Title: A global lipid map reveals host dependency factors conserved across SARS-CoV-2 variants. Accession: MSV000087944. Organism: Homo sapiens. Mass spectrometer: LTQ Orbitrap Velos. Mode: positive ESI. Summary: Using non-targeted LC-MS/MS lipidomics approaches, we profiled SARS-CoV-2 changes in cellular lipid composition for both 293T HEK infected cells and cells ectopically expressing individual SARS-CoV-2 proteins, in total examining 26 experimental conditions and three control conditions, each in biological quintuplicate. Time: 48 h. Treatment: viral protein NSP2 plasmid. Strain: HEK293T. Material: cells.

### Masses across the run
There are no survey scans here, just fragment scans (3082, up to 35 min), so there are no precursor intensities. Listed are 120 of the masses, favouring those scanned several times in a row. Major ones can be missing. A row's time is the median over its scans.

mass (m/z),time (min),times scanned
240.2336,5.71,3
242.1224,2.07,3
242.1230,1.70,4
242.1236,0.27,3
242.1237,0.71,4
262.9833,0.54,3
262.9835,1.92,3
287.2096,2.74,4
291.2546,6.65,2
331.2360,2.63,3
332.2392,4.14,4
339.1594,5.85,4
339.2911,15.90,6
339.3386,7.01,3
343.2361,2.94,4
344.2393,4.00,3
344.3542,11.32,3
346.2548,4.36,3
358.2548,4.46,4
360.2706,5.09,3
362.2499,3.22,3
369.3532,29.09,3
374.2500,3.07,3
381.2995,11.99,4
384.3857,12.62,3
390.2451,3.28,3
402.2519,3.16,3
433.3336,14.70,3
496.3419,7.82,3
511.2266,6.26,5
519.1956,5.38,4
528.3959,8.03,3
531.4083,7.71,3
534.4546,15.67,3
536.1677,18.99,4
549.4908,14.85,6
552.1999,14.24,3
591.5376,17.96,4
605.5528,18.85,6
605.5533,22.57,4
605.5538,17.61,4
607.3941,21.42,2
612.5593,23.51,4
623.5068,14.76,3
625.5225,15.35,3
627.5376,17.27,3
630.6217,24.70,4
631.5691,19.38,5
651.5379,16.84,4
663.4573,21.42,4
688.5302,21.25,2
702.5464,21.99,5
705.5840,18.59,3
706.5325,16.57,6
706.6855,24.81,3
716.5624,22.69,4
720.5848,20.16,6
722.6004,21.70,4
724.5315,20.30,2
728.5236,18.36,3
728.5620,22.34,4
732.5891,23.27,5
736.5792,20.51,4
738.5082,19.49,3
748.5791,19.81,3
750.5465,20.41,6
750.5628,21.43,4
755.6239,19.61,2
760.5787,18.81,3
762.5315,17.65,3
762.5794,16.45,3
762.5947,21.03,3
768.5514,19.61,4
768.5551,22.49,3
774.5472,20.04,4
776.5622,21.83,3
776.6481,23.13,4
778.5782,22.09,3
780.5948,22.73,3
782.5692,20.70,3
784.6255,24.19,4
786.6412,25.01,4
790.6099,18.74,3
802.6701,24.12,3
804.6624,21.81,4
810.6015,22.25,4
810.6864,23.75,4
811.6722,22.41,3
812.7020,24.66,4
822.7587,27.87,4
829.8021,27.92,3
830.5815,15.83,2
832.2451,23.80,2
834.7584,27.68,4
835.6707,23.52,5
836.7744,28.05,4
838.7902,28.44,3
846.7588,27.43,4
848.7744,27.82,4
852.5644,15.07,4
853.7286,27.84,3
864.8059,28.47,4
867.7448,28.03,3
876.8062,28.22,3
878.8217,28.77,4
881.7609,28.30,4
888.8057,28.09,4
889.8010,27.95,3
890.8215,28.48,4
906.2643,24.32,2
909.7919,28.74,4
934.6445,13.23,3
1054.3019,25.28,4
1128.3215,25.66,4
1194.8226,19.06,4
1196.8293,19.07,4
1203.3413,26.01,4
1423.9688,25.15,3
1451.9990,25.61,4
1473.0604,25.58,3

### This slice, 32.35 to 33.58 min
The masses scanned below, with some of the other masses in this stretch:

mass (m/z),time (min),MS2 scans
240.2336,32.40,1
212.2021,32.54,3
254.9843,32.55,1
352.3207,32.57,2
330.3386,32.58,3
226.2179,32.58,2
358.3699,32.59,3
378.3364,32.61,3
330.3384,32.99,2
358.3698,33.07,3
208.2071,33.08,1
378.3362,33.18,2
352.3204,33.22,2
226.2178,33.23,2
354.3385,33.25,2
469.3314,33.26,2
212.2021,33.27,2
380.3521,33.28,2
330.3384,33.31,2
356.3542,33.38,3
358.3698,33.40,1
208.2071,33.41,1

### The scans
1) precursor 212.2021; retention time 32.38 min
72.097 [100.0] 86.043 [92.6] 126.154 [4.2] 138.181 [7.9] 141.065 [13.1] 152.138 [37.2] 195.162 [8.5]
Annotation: Ion formula probably C13H26NO+. This scan alone may not settle the call. Some main peaks are unassigned, so the spectrum may be mixed.

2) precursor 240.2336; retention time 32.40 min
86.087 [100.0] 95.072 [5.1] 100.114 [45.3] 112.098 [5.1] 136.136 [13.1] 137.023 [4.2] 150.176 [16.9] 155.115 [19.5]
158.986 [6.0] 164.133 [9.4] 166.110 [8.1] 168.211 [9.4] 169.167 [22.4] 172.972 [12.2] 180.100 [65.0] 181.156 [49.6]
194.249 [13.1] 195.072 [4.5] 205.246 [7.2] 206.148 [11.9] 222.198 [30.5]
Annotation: Composition C15H30NO+; not identified further. This scan alone may not settle the call. Some main peaks are unassigned, so the spectrum may be mixed.

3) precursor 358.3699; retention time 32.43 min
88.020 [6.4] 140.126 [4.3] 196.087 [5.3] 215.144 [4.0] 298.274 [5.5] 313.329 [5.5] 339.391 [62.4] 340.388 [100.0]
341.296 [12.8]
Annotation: Ion formula probably C22H48NO2+.

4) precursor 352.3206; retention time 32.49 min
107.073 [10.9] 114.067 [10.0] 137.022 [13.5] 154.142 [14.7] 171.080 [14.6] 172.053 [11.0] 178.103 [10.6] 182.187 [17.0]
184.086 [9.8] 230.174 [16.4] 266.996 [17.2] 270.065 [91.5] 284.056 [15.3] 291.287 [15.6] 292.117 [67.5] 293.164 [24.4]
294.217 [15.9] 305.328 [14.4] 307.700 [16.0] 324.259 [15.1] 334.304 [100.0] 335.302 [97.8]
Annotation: Ion formula probably C20H43NNaO2+. This ion alone may not settle the call. Some main peaks are unassigned, so the spectrum may be mixed.

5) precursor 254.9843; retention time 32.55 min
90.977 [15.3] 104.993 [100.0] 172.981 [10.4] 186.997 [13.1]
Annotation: Reads as salt cluster ion (C5H7O6Na4+). Estimated probability 0.97.

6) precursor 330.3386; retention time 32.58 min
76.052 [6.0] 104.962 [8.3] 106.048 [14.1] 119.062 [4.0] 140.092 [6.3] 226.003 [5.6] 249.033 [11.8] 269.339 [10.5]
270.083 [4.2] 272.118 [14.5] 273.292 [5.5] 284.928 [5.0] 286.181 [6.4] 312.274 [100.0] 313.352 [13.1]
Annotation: Ion formula probably C20H44NO2+. Some main peaks are unassigned, so the spectrum may be mixed.

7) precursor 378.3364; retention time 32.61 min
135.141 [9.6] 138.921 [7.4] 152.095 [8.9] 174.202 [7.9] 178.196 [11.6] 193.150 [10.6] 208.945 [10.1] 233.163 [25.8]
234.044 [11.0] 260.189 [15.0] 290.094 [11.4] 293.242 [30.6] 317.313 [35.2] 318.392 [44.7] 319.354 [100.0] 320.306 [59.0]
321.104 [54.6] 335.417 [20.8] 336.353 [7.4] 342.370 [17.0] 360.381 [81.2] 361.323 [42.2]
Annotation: Ion formula probably C22H45NNaO2+. This ion alone may not settle the call. Some main peaks are unassigned, so the spectrum may be mixed.

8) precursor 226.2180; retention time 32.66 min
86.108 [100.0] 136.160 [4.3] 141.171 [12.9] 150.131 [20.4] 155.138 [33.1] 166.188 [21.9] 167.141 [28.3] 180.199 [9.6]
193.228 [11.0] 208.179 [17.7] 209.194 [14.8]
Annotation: Ion formula probably C14H28NO+. This scan alone may not settle the call. Some main peaks are unassigned, so the spectrum may be mixed.

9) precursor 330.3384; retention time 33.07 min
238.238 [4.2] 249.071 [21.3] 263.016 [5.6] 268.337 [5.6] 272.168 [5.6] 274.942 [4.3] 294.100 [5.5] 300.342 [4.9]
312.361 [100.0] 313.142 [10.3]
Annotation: Ion formula probably C20H44NO2+. Some main peaks are unassigned, so the spectrum may be mixed.

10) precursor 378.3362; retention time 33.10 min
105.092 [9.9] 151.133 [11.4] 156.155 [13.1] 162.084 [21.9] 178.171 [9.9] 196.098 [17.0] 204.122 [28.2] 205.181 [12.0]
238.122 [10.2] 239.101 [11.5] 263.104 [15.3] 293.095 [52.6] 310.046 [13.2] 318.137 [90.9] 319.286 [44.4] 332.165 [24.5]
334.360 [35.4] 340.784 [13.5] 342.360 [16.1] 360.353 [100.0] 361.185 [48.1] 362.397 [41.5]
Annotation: Composition C22H45NNaO2+; not identified further. This ion alone may not settle the call. Some main peaks are unassigned, so the spectrum may be mixed.

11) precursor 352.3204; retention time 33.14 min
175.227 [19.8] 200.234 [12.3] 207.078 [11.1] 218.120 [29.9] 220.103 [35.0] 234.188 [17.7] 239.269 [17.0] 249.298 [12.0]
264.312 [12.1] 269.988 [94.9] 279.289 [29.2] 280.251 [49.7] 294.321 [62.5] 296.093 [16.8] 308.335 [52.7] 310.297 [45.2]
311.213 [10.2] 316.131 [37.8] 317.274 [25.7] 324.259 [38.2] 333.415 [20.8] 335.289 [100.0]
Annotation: Ion formula probably C20H43NNaO2+. This ion alone may not settle the call. Some main peaks are unassigned, so the spectrum may be mixed.

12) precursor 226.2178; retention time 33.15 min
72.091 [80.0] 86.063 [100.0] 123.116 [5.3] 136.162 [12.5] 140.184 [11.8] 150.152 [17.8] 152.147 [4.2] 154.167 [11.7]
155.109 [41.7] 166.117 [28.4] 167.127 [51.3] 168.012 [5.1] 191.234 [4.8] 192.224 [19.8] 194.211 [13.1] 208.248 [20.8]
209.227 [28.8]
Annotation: Ion formula probably C14H28NO+. This scan alone may not settle the call. Some main peaks are unassigned, so the spectrum may be mixed.

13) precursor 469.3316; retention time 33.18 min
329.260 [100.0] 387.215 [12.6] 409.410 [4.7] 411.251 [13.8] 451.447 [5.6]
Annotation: Ion formula probably C28H46NaO4+. This scan alone may not settle the call. Some main peaks are unassigned, so the spectrum may be mixed.

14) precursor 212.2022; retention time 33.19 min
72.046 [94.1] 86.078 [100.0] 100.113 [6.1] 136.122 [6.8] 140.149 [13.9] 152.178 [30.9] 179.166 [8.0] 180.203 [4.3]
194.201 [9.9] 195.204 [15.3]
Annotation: Composition C13H26NO+; not identified further. This scan alone may not settle the call. Some main peaks are unassigned, so the spectrum may be mixed.

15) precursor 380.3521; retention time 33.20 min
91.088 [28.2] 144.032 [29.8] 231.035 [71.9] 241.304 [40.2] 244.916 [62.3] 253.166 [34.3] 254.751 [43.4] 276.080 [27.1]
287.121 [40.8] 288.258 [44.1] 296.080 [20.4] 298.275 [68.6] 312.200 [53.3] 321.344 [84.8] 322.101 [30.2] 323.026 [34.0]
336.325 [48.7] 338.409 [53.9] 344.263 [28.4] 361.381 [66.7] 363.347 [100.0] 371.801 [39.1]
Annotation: Ion formula probably C22H47NNaO2+. This ion alone may not settle the call.

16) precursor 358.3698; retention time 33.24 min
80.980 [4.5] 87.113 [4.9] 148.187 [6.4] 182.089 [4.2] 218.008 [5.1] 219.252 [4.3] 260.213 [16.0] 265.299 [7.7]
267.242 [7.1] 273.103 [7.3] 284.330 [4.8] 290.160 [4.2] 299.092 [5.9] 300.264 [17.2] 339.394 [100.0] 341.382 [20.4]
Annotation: Ion formula probably C22H48NO2+.

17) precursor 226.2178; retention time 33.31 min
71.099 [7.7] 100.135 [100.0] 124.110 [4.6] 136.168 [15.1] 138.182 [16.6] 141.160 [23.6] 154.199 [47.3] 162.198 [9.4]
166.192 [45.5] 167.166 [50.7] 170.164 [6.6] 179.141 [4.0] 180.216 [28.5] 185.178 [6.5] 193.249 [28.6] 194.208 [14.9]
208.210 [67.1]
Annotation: Ion formula probably C14H28NO+. This scan alone may not settle the call. Some main peaks are unassigned, so the spectrum may be mixed.

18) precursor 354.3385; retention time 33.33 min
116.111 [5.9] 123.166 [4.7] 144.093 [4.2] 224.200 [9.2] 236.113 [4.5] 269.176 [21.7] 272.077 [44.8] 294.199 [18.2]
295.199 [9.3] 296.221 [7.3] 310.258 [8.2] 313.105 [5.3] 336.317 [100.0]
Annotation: Ion formula probably C22H44NO2+. Some main peaks are unassigned, so the spectrum may be mixed.

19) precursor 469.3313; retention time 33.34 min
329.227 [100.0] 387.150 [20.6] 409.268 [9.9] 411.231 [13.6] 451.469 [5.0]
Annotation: Ion formula probably C28H46NaO4+. This scan alone may not settle the call.

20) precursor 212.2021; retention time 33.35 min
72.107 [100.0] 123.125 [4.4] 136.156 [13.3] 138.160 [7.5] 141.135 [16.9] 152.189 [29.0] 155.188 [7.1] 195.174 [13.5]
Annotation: Ion formula probably C13H26NO+. This scan alone may not settle the call. Some main peaks are unassigned, so the spectrum may be mixed.

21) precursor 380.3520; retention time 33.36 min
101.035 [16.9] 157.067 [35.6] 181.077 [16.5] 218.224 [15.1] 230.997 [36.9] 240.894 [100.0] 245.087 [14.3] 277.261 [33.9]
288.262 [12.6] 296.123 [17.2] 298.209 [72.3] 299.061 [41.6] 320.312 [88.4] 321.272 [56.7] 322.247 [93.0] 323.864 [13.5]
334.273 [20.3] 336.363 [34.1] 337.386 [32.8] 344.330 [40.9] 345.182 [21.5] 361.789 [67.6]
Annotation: Ion formula probably C22H47NNaO2+. This ion alone may not settle the call. Some main peaks are unassigned, so the spectrum may be mixed.

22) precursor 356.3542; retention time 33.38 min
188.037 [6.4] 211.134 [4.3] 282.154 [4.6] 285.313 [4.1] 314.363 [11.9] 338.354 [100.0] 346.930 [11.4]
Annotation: Composition C22H46NO2+; not identified further. Some main peaks are unassigned, so the spectrum may be mixed.

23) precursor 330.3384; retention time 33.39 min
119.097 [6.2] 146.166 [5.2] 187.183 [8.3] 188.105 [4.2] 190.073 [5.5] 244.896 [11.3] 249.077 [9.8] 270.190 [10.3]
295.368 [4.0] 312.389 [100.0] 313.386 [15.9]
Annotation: Ion formula probably C20H44NO2+. Some main peaks are unassigned, so the spectrum may be mixed.

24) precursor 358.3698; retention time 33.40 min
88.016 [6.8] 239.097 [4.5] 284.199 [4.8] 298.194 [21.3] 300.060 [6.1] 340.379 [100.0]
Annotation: Ion formula probably C22H48NO2+.

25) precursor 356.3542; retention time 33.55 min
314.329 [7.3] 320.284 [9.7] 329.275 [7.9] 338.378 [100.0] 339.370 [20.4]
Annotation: Ion formula probably C22H46NO2+. Some main peaks are unassigned, so the spectrum may be mixed.

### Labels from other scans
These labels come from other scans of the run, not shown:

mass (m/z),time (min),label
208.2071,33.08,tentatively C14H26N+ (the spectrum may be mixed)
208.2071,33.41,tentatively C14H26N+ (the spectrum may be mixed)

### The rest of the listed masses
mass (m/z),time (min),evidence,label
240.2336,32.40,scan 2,probably C15H30NO+ (the spectrum may be mixed)
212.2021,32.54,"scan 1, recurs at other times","tentatively C13H26NO+ (the spectrum may be mixed) (perhaps background, or a peak's tail)"
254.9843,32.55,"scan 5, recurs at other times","probably a salt cluster ion (perhaps background, or a peak's tail)"
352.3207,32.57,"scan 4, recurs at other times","tentatively C20H43NNaO2+ (the spectrum may be mixed) (perhaps background, or a peak's tail)"
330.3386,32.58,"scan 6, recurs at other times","tentatively C20H44NO2+ (the spectrum may be mixed) (perhaps background, or a peak's tail)"
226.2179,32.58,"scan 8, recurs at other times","tentatively C14H28NO+ (the spectrum may be mixed) (perhaps background, or a peak's tail)"
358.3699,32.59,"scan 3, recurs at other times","tentatively C22H48NO2+ (perhaps background, or a peak's tail)"
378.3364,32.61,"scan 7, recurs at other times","tentatively C22H45NNaO2+ (the spectrum may be mixed) (perhaps background, or a peak's tail)"
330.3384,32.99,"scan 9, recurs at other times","tentatively C20H44NO2+ (the spectrum may be mixed) (perhaps background, or a peak's tail)"
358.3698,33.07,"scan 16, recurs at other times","tentatively C22H48NO2+ (perhaps background, or a peak's tail)"
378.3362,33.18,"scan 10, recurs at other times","probably C22H45NNaO2+ (the spectrum may be mixed) (perhaps background, or a peak's tail)"
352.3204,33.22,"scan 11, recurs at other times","tentatively C20H43NNaO2+ (the spectrum may be mixed) (perhaps background, or a peak's tail)"
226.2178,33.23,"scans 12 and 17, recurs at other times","tentatively C14H28NO+ (the spectrum may be mixed) (perhaps background, or a peak's tail)"
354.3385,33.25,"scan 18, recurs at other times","tentatively C22H44NO2+ (the spectrum may be mixed) (perhaps background, or a peak's tail)"
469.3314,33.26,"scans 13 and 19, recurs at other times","tentatively C28H46NaO4+ (the spectrum may be mixed) (perhaps background, or a peak's tail)"
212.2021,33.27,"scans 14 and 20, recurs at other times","probably C13H26NO+ (the spectrum may be mixed) (perhaps background, or a peak's tail)"
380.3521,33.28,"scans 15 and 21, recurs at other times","tentatively C22H47NNaO2+ (perhaps background, or a peak's tail)"
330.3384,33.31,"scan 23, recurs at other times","tentatively C20H44NO2+ (the spectrum may be mixed) (perhaps background, or a peak's tail)"
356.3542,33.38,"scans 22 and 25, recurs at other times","probably C22H46NO2+ (the spectrum may be mixed) (perhaps background, or a peak's tail)"
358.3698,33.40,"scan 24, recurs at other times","tentatively C22H48NO2+ (perhaps background, or a peak's tail)"